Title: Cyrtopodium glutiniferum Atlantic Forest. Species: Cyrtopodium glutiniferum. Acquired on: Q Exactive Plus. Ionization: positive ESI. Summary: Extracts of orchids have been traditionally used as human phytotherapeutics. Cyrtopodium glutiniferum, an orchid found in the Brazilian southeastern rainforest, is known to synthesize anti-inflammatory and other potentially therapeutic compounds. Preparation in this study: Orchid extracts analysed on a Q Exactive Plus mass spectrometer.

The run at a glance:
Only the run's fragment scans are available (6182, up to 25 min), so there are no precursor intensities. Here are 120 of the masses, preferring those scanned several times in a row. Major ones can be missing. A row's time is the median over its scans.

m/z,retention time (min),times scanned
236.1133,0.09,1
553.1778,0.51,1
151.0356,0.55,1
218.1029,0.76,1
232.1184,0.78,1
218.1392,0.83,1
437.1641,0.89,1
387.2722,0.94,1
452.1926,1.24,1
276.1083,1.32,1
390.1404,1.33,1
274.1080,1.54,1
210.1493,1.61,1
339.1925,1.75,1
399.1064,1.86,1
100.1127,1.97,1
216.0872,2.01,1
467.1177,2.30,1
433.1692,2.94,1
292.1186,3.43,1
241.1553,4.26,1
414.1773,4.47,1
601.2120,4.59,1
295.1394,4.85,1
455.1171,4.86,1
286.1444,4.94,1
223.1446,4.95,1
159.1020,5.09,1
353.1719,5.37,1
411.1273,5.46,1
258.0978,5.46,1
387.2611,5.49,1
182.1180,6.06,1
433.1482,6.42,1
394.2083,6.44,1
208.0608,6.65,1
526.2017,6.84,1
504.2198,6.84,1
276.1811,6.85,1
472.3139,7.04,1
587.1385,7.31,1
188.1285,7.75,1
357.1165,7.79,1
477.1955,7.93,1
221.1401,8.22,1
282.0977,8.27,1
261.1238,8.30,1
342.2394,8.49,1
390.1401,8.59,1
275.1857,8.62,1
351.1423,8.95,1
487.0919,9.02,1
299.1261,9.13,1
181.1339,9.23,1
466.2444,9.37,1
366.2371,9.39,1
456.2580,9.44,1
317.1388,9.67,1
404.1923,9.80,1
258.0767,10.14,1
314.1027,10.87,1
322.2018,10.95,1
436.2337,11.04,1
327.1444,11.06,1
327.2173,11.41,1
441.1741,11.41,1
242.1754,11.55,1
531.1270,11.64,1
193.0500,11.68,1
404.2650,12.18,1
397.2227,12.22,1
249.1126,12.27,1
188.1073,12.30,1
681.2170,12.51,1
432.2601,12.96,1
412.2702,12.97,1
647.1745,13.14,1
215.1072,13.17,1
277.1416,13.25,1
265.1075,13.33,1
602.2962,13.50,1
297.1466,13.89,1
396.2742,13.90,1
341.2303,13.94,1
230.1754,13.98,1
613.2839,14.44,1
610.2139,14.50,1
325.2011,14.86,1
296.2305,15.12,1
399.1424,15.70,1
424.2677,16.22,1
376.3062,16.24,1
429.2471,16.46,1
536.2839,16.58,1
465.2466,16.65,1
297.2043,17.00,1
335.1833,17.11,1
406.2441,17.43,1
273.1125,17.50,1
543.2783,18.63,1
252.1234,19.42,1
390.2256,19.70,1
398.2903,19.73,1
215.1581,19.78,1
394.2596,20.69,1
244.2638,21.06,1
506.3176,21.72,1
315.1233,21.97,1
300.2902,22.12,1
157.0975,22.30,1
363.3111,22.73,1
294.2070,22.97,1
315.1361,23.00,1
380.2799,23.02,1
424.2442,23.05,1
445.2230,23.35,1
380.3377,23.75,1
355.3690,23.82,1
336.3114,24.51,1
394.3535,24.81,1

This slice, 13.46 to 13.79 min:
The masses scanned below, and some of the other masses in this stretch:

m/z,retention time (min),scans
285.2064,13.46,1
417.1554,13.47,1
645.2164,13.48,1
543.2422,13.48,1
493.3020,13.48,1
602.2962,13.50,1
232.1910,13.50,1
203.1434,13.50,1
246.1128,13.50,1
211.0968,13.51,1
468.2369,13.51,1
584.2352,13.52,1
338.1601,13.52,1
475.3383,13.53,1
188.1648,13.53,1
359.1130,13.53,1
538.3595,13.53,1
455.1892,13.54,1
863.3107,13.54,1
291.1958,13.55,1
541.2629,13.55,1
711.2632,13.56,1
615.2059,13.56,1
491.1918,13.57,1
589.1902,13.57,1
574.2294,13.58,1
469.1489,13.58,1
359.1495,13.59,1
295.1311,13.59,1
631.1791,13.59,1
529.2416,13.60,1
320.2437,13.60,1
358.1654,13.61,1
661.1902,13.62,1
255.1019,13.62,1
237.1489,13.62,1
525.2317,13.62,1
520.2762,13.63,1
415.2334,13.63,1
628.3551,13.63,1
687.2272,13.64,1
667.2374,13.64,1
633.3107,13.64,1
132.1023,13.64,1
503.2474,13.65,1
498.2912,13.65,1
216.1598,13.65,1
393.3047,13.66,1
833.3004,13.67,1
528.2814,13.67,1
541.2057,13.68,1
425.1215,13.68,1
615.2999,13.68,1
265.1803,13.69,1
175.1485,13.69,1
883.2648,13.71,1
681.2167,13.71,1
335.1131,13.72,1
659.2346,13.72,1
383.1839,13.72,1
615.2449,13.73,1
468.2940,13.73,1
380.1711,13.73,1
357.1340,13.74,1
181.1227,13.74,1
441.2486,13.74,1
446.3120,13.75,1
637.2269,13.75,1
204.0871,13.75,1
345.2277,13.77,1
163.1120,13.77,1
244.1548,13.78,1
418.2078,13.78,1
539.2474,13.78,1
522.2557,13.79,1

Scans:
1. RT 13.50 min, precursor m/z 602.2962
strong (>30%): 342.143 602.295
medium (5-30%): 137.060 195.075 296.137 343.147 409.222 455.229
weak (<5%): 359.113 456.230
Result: C31H41N5NaO6+; most likely C31H41N5O6 as [M+Na]+. No structure assigned. (p = 0.99). Class: Polypeptides.
Fragment ions:
  137.060 C8H9O2+
  195.075 C7H12N2NaO3+
  296.137 C12H18N5O4+
  359.113 C18H16N4NaO3+
  409.222 C18H32N3NaO6+•
  455.229 C22H32N4NaO5+ (loss of C9H9NO)
  602.295 precursor

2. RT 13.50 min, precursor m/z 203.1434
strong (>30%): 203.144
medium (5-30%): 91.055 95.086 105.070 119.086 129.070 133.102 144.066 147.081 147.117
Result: Composition C14H19O+; not identified further. (p = 0.99).
Fragment ions:
  91.055 C7H7+ (loss of C7H12O)
  95.086 C7H11+ (loss of C7H8O)
  105.070 C8H9+ (loss of C6H10O)
  119.086 C9H11+ (loss of C5H8O)
  129.070 C10H9+ (loss of C4H10O)
  133.102 C10H13+ (loss of C4H6O)
  147.081 C10H11O+ (loss of C4H8)
  147.117 C11H15+ (loss of C3H4O)
  203.144 precursor

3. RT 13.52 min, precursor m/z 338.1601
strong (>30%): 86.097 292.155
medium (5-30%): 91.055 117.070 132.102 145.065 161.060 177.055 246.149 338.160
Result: C17H24NO6+; most likely C17H23NO6 as [M+H]+. No structure assigned. (p = 0.78). Class: Carboxylic acids and derivatives.
Fragment ions:
  86.097 C5H12N+
  91.055 C7H7+
  117.070 C9H9+
  132.102 C6H14NO2+
  145.065 C10H9O+ (loss of C7H15NO5)
  161.060 C10H9O2+ (loss of C7H15NO4)
  177.055 C10H9O3+ (loss of C7H15NO3)
  246.149 C15H20NO2+ (loss of C2H4O4)
  292.155 C16H22NO4+ (loss of CH2O2)
  338.160 precursor

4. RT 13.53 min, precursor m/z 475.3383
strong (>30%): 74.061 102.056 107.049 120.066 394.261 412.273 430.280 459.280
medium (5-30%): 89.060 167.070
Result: C24H47N2O7+; most likely C24H43NO7 as [M+NH4]+. No structure assigned. (p = 0.94).
Fragment ions:
  74.061 C3H8NO+
  102.056 C4H8NO2+
  107.049 C7H7O+
  120.066 C4H10NO3+
  167.070 C9H11O3+
  394.261 C22H36NO5+
  412.273 C22H38NO6+

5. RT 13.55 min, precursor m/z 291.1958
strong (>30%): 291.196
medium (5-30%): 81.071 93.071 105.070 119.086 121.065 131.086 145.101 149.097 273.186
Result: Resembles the [M+H]+ spectrum of 8-[3-oxo-2-[(E)-pent-2-enyl]cyclopenten-1-yl]octanoic acid (CCC=CCC1=C(CCCCCCCC(=O)O)CCC1=O, m/z 293.2111); the precursor differs by -H2. Ion C18H27O3+, neutral C18H26O3. Suggests two fewer hydrogens (one more ring or double bond). The scaffold is a hypothesis.
Fragment ions:
  81.071 C6H9+
  93.071 C7H9+ (loss of C11H18O3)
  105.070 C8H9+ (loss of C10H18O3)
  119.086 C9H11+ (loss of C9H16O3)
  121.065 C8H9O+ (loss of C10H18O2)
  131.086 C10H11+ (loss of C8H16O3)
  145.101 C11H13+ (loss of C7H14O3)
  149.097 C10H13O+ (loss of C8H14O2)
  273.186 C18H25O2+ (loss of H2O)
  291.196 precursor

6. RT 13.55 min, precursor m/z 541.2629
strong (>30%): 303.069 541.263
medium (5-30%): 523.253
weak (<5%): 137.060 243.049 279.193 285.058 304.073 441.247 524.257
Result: C25H42NaO11+; most likely C25H42O11 as [M+Na]+. No structure assigned. (p = 0.98).
Fragment ions:
  243.049 C8H12NaO7+
  303.069 C10H16NaO9+
  523.253 C25H40NaO10+ (loss of H2O)
  541.263 precursor

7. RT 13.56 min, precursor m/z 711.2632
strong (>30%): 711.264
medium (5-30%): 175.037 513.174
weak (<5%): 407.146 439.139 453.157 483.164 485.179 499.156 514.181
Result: C35H44NaO14+; most likely C35H44O14 as [M+Na]+. No structure assigned. (p = 0.98).
Fragment ions:
  175.037 C8H8NaO3+
  439.139 C22H24NaO8+
  453.157 C25H25O8+
  483.164 C24H28NaO9+
  485.179 C24H30NaO9+
  513.174 C25H30NaO10+ (loss of C10H14O4)
  711.264 precursor

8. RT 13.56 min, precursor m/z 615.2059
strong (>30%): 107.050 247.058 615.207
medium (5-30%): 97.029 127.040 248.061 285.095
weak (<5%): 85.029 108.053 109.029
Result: C29H36NaO13+; most likely C29H36O13 as [M+Na]+. No structure assigned. (p = 0.96).
Fragment ions:
  85.029 C4H5O2+
  97.029 C5H5O2+
  107.050 C7H7O+
  109.029 C6H5O2+
  127.040 C6H7O3+
  247.058 C11H12NaO5+
  285.095 C11H18NaO7+
  615.207 precursor

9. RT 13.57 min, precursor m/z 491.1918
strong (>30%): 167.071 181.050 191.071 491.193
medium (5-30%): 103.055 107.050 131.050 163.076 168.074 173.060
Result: Composition C25H31O10+; not identified further. (p = 0.96).
Fragment ions:
  103.055 C8H7+
  107.050 C7H7O+
  131.050 C9H7O+
  163.076 C10H11O2+
  167.071 C9H11O3+
  173.060 C11H9O2+
  181.050 C9H9O4+
  191.071 C11H11O3+
  491.193 precursor

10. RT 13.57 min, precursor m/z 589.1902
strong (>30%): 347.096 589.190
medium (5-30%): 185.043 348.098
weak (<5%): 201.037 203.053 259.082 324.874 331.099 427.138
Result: C27H34NaO13+; most likely C27H34O13 as [M+Na]+. No structure assigned. (p = 1.00).
Fragment ions:
  185.043 C6H10NaO5+
  203.053 C6H12NaO6+
  347.096 C12H20NaO10+
  427.138 C21H24NaO8+ (loss of C6H10O5)
  589.190 precursor

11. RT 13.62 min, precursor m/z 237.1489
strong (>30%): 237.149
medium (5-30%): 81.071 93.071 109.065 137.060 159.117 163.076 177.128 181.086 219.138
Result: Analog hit: 5-(6-Methyl-6-hydroxyheptyl)furan-2(5H)-one | CC(C)(O)CCCCCC1C=CC(=O)O1 | [M+H-H2O]+ | delta +42.0106 | +C2H2O. That gives C14H21O3+. The formula is firmer than the structure.
Fragment ions:
  81.071 C6H9+ (loss of C8H12O3)
  93.071 C7H9+ (loss of C7H12O3)
  109.065 C7H9O+ (loss of C7H12O2)
  137.060 C8H9O2+ (loss of C6H12O)
  159.117 C12H15+ (loss of C2H6O3)
  163.076 C10H11O2+ (loss of C4H10O)
  177.128 C12H17O+ (loss of C2H4O2)
  181.086 C10H13O3+ (loss of C4H8)
  219.138 C14H19O2+ (loss of H2O)
  237.149 precursor

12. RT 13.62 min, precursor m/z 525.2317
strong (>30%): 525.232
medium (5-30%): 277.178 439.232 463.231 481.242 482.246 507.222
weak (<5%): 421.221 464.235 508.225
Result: C24H38NaO11+; most likely C24H38O11 as [M+Na]+. No structure assigned. (p = 0.99). Class: Prenol lipids.
Fragment ions:
  277.178 C15H26NaO3+
  421.221 C21H34NaO7+ (loss of C3H4O4)
  439.232 C21H36NaO8+ (loss of C3H2O3)
  463.231 C23H36NaO8+ (loss of CH2O3)
  481.242 C23H38NaO9+ (loss of CO2)
  507.222 C24H36NaO10+ (loss of H2O)
  525.232 precursor

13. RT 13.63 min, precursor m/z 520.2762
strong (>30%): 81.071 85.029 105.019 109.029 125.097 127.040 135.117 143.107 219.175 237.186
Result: Appears at about the same time as scan 12, and the two masses fit one molecule, C24H38O11, as [M+Na]+ there and [M+NH4]+ here. That would make the ion C24H42NO11+.
Fragment ions:
  81.071 C6H9+
  85.029 C4H5O2+
  105.019 C3H5O4+
  109.029 C6H5O2+
  125.097 C8H13O+
  127.040 C6H7O3+
  135.117 C10H15+
  143.107 C8H15O2+
  219.175 C15H23O+
  237.186 C15H25O2+

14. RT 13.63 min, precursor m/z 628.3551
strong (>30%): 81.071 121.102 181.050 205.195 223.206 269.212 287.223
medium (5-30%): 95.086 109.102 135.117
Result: C28H54NO14+; most likely C28H50O14 as [M+NH4]+. No structure assigned. (p = 0.97).
Fragment ions:
  81.071 C6H9+
  95.086 C7H11+
  109.102 C8H13+
  121.102 C9H13+
  135.117 C10H15+
  181.050 C9H9O4+
  205.195 C15H25+
  223.206 C15H27O+
  269.212 C16H29O3+
  287.223 C16H31O4+
Structure candidates for C28H50O14 [M+NH4]+, most likely first:
  O=C(CCCCCCCCCCCCCCC(=O)OC1OC(CO)C(O)C(O)C1O)OC1OC(CO)C(O)C(O)C1O (in silico) 0.09
  O=C(O)CCCCCCCCCCCCCCC(=O)OC1OC(CO)C(O)C(O)C1OC1OC(CO)C(O)C(O)C1O (in silico) 0.03
  other 0.88

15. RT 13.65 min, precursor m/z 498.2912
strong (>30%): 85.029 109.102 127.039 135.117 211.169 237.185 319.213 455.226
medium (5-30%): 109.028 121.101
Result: Fragments with one fitting formula: 135.117 C10H15+, 127.039 C6H7O3+, 121.101 C9H13+, 109.102 C8H13+, 109.028 C6H5O2+, 85.029 C4H5O2+.

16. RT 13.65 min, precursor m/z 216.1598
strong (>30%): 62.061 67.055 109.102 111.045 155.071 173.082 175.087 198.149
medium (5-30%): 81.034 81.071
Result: C11H22NO3+; most likely C11H21NO3 as [M+H]+. No structure assigned. (p = 0.92).
Fragment ions:
  62.061 C2H8NO+ (loss of C9H14O2)
  67.055 C5H7+ (loss of C6H15NO3)
  81.034 C5H5O+
  81.071 C6H9+ (loss of C5H13NO3)
  109.102 C8H13+ (loss of C3H9NO3)
  111.045 C6H7O2+
  198.149 C11H20NO2+ (loss of H2O)

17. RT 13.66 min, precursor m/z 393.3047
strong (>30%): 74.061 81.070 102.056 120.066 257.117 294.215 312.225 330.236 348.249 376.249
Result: Neutral losses: C2H7N to 348.249. Fragments with one fitting formula: 120.066 C4H10NO3+, 102.056 C4H8NO2+, 81.070 C6H9+, 74.061 C3H8NO+.

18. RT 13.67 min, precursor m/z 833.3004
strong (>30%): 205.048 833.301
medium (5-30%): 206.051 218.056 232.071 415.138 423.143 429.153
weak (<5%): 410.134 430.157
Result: Tentatively COc1cc(C(O)C(CO)Oc2c(OC)cc(C(O)C(CO)Oc3c(OC)cc(C4Oc5c(OC)cc(C=CCO)cc5C4CO)cc3OC)cc2OC)ccc1O or a related isomer (C42H50O16, [M+Na]+). (p = 0.51).
Fragment ions:
  205.048 C9H10NaO4+
  218.056 C10H11NaO4+•
  232.071 C11H13NaO4+•
  415.138 C20H24NaO8+
  423.143 C22H24NaO7+
  429.153 C21H26NaO8+
  833.301 precursor
Structure candidates for C42H50O16 [M+Na]+, most likely first:
  COc1cc(C(O)C(CO)Oc2c(OC)cc(C(O)C(CO)Oc3c(OC)cc(C4Oc5c(OC)cc(C=CCO)cc5C4CO)cc3OC)cc2OC)ccc1O 0.32
  COc1cc(C(O)C(CO)Oc2c(OC)cc(C3OCC4C(c5cc(OC)c(OC(CO)C(O)c6ccc(O)c(OC)c6)c(OC)c5)OCC34)cc2OC)ccc1O 0.05
  Phyllostadimer A, COc1cc(C(O)C2COC(c3cc(OC)c(O)c(OC)c3)C(C3COC(C(O)c4ccc(O)c(OC)c4)COC3c3cc(OC)c(O)c(OC)c3)CO2)ccc1O 0.04
  COc1cc(C(O)C(CO)Oc2c(OC)cc(C3OCC4C(c5cc(OC)c(OC(CO)C(O)c6cccc(O)c6OC)c(OC)c5)OCC34)cc2OC)ccc1O 0.04
  other 0.55

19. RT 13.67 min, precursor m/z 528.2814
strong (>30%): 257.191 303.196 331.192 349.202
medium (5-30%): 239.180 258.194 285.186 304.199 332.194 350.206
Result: C26H42NO10+; most likely C26H38O10 as [M+NH4]+. No structure assigned. (p = 0.99). Class: Prenol lipids.
Fragment ions:
  239.180 C18H23+
  257.191 C18H25O+
  285.186 C19H25O2+
  303.196 C19H27O3+
  331.192 C20H27O4+ (loss of C6H15NO6)
  349.202 C20H29O5+ (loss of C6H13NO5)

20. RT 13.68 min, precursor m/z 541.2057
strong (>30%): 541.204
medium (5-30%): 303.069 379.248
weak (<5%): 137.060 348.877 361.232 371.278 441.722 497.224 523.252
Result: Elutes with scan 12, and the two masses fit one molecule, C24H38O11, as [M+Na]+ there and [M+K]+ here. Going by this scan only: Unknown.

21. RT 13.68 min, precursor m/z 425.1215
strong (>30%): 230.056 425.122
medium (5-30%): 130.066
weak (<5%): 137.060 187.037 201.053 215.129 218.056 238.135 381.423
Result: C21H22NaO8+; most likely C21H22O8 as [M+Na]+. No structure assigned. (p = 0.86).
Fragment ions:
  137.060 C8H9O2+
  187.037 C9H8NaO3+
  201.053 C10H10NaO3+
  230.056 C11H11NaO4+•
  425.122 precursor

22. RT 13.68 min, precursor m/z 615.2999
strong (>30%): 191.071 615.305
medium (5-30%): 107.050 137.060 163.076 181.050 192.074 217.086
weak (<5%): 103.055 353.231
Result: Tentative composition C28H48NaO13+. Another ion of the same compound would help confirm this. (p = 0.70).
Fragment ions:
  103.055 C8H7+
  107.050 C7H7O+
  137.060 C8H9O2+
  163.076 C10H11O2+
  181.050 C9H9O4+
  191.071 C11H11O3+
  353.231 C18H34NaO5+
  615.305 precursor

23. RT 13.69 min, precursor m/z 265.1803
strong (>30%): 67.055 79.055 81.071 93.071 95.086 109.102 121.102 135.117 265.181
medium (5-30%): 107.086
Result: Composition C16H25O3+; not identified further. (p = 1.00).
Fragment ions:
  67.055 C5H7+ (loss of C11H18O3)
  79.055 C6H7+ (loss of C10H18O3)
  81.071 C6H9+ (loss of C10H16O3)
  93.071 C7H9+ (loss of C9H16O3)
  95.086 C7H11+ (loss of C9H14O3)
  107.086 C8H11+ (loss of C8H14O3)
  109.102 C8H13+ (loss of C8H12O3)
  121.102 C9H13+ (loss of C7H12O3)
  135.117 C10H15+ (loss of C6H10O3)
  265.181 precursor

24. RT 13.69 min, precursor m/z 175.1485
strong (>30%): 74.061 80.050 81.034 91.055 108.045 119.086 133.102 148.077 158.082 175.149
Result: Neutral losses: C3H6 to 133.102, C4H8 to 119.086. Fragments with one fitting formula: 133.102 C10H13+, 119.086 C9H11+, 91.055 C7H7+. Often a marker: 91.055 (benzyl or tropylium); isomers are possible.

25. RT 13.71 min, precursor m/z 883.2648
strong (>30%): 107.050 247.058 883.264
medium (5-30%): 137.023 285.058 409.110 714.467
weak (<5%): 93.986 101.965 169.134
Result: Fragments with one fitting formula: 169.134 C9H17N2O+, 107.050 C7H7O+.

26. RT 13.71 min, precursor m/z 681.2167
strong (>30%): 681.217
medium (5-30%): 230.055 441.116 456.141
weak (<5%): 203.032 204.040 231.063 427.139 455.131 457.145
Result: C33H38NaO14+; most likely C33H38O14 as [M+Na]+. No structure assigned. (p = 0.99). Class: Furanoid lignans.
Fragment ions:
  203.032 C9H8NaO4+
  204.040 C9H9NaO4+•
  230.055 C11H11NaO4+•
  427.139 C21H24NaO8+
  456.141 C22H25NaO9+•
  681.217 precursor

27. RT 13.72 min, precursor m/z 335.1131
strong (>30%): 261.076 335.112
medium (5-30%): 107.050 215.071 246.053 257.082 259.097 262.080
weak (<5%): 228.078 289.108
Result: C17H19O7+; most likely C17H18O7 as [M+H]+. No structure assigned. (p = 0.87).
Fragment ions:
  107.050 C7H7O+
  215.071 C13H11O3+ (loss of C4H8O4)
  246.053 C13H10O5+•
  257.082 C15H13O4+ (loss of C2H6O3)
  259.097 C15H15O4+ (loss of C2H4O3)
  261.076 C14H13O5+ (loss of C3H6O2)
  289.108 C16H17O5+ (loss of CH2O2)
  335.112 precursor

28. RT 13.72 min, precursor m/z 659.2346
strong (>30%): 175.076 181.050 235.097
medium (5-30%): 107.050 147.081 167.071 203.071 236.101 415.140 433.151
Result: Appears at about the same time as scan 26, and together they fit one molecule, C33H38O14, as [M+Na]+ there and [M+H]+ here. That would make the ion C33H39O14+.
Fragment ions:
  107.050 C7H7O+
  147.081 C10H11O+
  167.071 C9H11O3+
  175.076 C11H11O2+
  181.050 C9H9O4+
  203.071 C12H11O3+
  235.097 C13H15O4+
  415.140 C22H23O8+
  433.151 C22H25O9+

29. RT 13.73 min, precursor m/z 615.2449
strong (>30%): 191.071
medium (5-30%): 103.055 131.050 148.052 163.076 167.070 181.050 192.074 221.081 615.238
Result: C32H39O12+; most likely C32H38O12 as [M+H]+. No structure assigned. (p = 0.98). Class: Furanoid lignans.
Fragment ions:
  103.055 C8H7+
  131.050 C9H7O+
  163.076 C10H11O2+
  167.070 C9H11O3+
  181.050 C9H9O4+
  191.071 C11H11O3+
  221.081 C12H13O4+
Structure candidates for C32H38O12 [M+H]+, most likely first:
  buddlenol C, COc1cc(C(O)C(CO)Oc2c(OC)cc(C3OCC4C(c5cc(OC)c(O)c(OC)c5)OCC34)cc2OC)ccc1O 0.18
  other 0.82

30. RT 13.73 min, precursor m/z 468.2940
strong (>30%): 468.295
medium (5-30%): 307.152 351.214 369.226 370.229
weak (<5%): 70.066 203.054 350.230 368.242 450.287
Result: C23H43NNaO7+; most likely C23H43NO7 as [M+Na]+. No structure assigned. Another ion of the same compound would help confirm this. (p = 0.73).
Fragment ions:
  203.054 C6H12NaO6+
  369.226 C18H34NaO6+ (loss of C5H9NO)
  468.295 precursor

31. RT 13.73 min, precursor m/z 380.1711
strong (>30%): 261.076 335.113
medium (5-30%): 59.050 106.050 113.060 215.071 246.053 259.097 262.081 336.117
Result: Neutral losses: C2H7N to 335.113. Candidate ion formulas, none certain: C19H26NO7+, score 0.62. Under C19H26NO7+: peaks explained: 335.113 C17H19O7+, 261.076 C14H13O5+, 259.097 C15H15O4+, 215.071 C13H11O3+, 113.060 C6H9O2+, 59.050 C3H7O+.

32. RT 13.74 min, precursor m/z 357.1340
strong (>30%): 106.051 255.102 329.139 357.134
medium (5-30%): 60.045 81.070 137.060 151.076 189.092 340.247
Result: Composition C20H21O6+; not identified further. (p = 0.97).
Fragment ions:
  81.070 C6H9+
  137.060 C8H9O2+
  151.076 C9H11O2+
  189.092 C12H13O2+ (loss of C8H8O4)
  255.102 C16H15O3+ (loss of C4H6O3)
  329.139 C19H21O5+ (loss of CO)
  357.134 precursor
Structure candidates, most likely first:
  Conidendrin, COc1cc(C2c3cc(O)c(OC)cc3CC3C(=O)OCC32)ccc1O as [M+H]+ 0.18
  Pluviatilol, COc1cc(C2OCC3C(c4ccc5c(c4)OCO5)OCC23)ccc1O as [M+H]+ 0.04
  Nortrachelogenin, COc1cc(CC2COC(=O)C2(O)Cc2ccc(O)c(OC)c2)ccc1O as [M+H-H2O]+ 0.03
  other 0.75

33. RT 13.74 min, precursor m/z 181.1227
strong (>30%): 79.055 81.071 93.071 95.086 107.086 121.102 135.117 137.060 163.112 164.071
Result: C11H17O2+; most likely C11H16O2 as [M+H]+. No structure assigned. (p = 0.83).
Fragment ions:
  79.055 C6H7+ (loss of C5H10O2)
  81.071 C6H9+ (loss of C5H8O2)
  93.071 C7H9+ (loss of C4H8O2)
  95.086 C7H11+ (loss of C4H6O2)
  107.086 C8H11+ (loss of C3H6O2)
  121.102 C9H13+ (loss of C2H4O2)
  135.117 C10H15+ (loss of CH2O2)
  137.060 C8H9O2+ (loss of C3H8)
  163.112 C11H15O+ (loss of H2O)

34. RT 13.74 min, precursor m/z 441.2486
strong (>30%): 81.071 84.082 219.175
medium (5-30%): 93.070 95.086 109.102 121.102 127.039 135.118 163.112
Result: Fragments with one fitting formula: 163.112 C11H15O+, 135.118 C10H15+, 127.039 C6H7O3+, 121.102 C9H13+, 109.102 C8H13+, 95.086 C7H11+, 93.070 C7H9+, 84.082 C5H10N+, 81.071 C6H9+. Often a marker: 84.082 (lysine or pipecolate immonium); isomers are possible.

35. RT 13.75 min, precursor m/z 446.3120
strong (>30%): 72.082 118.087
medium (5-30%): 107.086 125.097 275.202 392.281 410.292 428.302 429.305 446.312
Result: Comes out with scan 30, and the two masses fit one molecule, C23H43NO7, as [M+Na]+ there and [M+H]+ here. So this ion is probably C23H44NO7+.
Fragment ions:
  72.082 C4H10N+
  107.086 C8H11+
  118.087 C5H12NO2+
  125.097 C8H13O+
  392.281 C23H38NO4+ (loss of 3 H2O)
  410.292 C23H40NO5+ (loss of 2 H2O)
  428.302 C23H42NO6+ (loss of H2O)
  446.312 precursor

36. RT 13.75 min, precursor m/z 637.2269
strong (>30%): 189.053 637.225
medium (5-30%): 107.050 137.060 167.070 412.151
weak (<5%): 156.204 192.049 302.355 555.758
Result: Comes out with scan 29, and the two masses fit one molecule, C32H38O12, as [M+H]+ there and [M+Na]+ here. That would make the ion C32H38NaO12+.
Fragment ions:
  107.050 C7H7O+
  137.060 C8H9O2+
  167.070 C9H11O3+
  189.053 C9H10NaO3+
  412.151 C21H25NaO7+•
  637.225 precursor

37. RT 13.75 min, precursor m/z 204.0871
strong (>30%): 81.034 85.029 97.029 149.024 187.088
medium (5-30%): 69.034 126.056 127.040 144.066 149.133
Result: Tentative composition C8H14NO5+. (p = 0.79).
Fragment ions:
  69.034 C4H5O+ (loss of C4H9NO4)
  81.034 C5H5O+ (loss of C3H9NO4)
  85.029 C4H5O2+ (loss of C4H9NO3)
  97.029 C5H5O2+ (loss of C3H9NO3)
  126.056 C6H8NO2+ (loss of C2H6O3)
  127.040 C6H7O3+ (loss of C2H7NO2)
  144.066 C6H10NO3+ (loss of C2H4O2)
Structure candidates for C8H15NO6 [M+H-H2O]+, most likely first:
  N-Acetyl-glucopyranosylamine, CC(=O)NC1OC(CO)C(O)C(O)C1O 0.18
  other 0.82

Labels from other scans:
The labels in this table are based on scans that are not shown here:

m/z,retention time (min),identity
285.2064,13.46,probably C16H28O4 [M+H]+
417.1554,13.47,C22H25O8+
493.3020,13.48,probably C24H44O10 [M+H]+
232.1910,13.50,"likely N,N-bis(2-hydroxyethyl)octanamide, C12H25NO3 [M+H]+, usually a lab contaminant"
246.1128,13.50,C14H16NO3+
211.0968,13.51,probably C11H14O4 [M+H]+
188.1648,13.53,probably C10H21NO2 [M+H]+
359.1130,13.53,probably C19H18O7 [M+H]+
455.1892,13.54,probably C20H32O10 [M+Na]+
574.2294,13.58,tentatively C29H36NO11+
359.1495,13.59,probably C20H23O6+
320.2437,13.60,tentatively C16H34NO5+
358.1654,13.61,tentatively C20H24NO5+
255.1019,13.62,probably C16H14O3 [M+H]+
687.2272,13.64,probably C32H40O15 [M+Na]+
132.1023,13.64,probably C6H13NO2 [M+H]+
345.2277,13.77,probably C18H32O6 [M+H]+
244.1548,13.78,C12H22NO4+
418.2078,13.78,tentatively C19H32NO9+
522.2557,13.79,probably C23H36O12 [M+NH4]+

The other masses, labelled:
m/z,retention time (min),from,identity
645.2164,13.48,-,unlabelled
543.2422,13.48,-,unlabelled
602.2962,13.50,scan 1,probably C31H41N5O6 [M+Na]+
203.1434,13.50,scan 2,C14H19O+
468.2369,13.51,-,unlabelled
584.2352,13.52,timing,probably [M+NH4]+ of the molecule that gives 589.1902 (C27H34O13)
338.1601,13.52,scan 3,probably C17H23NO6 [M+H]+
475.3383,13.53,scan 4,probably C24H43NO7 [M+NH4]+
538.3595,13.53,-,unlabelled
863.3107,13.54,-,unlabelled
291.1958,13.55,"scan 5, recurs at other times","probably C18H26O3 [M+H]+ (perhaps background, or a peak's tail)"
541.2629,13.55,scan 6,probably C25H42O11 [M+Na]+
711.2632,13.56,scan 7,probably C35H44O14 [M+Na]+
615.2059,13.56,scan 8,probably C29H36O13 [M+Na]+
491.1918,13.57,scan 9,C25H31O10+
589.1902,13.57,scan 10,probably C27H34O13 [M+Na]+
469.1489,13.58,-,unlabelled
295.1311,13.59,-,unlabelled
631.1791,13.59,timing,probably [M+K]+ of the molecule that gives 615.2059 (C29H36O13)
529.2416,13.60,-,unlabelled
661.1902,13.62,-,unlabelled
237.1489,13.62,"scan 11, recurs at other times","C14H21O3+ (perhaps background, or a peak's tail)"
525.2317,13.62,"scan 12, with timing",probably [M+Na]+ of the molecule that gives 520.2762 (C24H38O11)
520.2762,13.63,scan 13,probably C24H38O11 [M+NH4]+
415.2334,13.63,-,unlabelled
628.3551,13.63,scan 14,probably C28H50O14 [M+NH4]+
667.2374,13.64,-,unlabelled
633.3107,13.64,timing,probably [M+Na]+ of the molecule that gives 628.3551 (C28H50O14)
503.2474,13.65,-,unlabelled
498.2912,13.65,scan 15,unlabelled
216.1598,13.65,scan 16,probably C11H21NO3 [M+H]+
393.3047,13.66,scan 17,unlabelled
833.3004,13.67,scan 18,"tentatively COc1cc(C(O)C(CO)Oc2c(OC)cc(C(O)C(CO)Oc3c(OC)cc(C4Oc5c(OC)cc(C=CCO)cc5C4CO)cc3OC)cc2OC)ccc1O or an isomer, C42H50O16 [M+Na]+"
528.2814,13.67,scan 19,probably C26H38O10 [M+NH4]+
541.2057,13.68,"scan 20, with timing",probably [M+K]+ of the molecule that gives 520.2762 (C24H38O11)
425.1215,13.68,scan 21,probably C21H22O8 [M+Na]+
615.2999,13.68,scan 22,tentatively C28H48NaO13+
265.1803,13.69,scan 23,C16H25O3+
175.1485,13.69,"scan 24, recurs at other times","unlabelled (perhaps background, or a peak's tail)"
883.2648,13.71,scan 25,unlabelled
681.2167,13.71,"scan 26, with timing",probably [M+Na]+ of the molecule that gives 659.2346 (C33H38O14)
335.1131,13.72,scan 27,probably C17H18O7 [M+H]+
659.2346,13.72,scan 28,probably C33H38O14 [M+H]+
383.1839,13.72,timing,probably [M+K]+ of the molecule that gives 345.2277 (C18H32O6)
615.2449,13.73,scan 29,probably C32H38O12 [M+H]+
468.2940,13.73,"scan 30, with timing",probably [M+Na]+ of the molecule that gives 446.3120 (C23H43NO7)
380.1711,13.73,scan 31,unlabelled
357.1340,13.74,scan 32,C20H21O6+
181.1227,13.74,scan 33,probably C11H16O2 [M+H]+
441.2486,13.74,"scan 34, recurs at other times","unlabelled (perhaps background, or a peak's tail)"
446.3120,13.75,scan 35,probably C23H43NO7 [M+H]+
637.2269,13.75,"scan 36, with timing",probably [M+Na]+ of the molecule that gives 615.2449 (C32H38O12)
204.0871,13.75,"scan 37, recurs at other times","tentatively C8H14NO5+ (perhaps background, or a peak's tail)"
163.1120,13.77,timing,probably [M+H-H2O]+ of the molecule that gives 181.1227 (C11H16O2)
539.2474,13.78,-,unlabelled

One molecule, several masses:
- At 13.56 min, 2 masses probably come from one molecule, C29H36O13: 615.2059 [M+Na]+ and 631.1791 [M+K]+.
- At 13.57 min, 2 masses probably come from one molecule, C27H34O13: 589.1902 [M+Na]+ and 584.2352 [M+NH4]+.
- At 13.63 min, 3 masses probably come from one molecule, C24H38O11: 520.2762 [M+NH4]+, 525.2317 [M+Na]+ and 541.2057 [M+K]+.
- At 13.63 min, 2 masses probably come from one molecule, C28H50O14: 628.3551 [M+NH4]+ and 633.3107 [M+Na]+.
- At 13.72 min, 2 masses probably come from one molecule, C33H38O14: 659.2346 [M+H]+ and 681.2167 [M+Na]+.
- At 13.73 min, 2 masses probably come from one molecule, C32H38O12: 615.2449 [M+H]+ and 637.2269 [M+Na]+.
- At 13.74 min, 2 masses probably come from one molecule, C11H16O2: 181.1227 [M+H]+ and 163.1120 [M+H-H2O]+.
- At 13.75 min, 2 masses probably come from one molecule, C23H43NO7: 446.3120 [M+H]+ and 468.2940 [M+Na]+.
- At 13.77 min, 2 masses probably come from one molecule, C18H32O6: 345.2277 [M+H]+ and 383.1839 [M+K]+.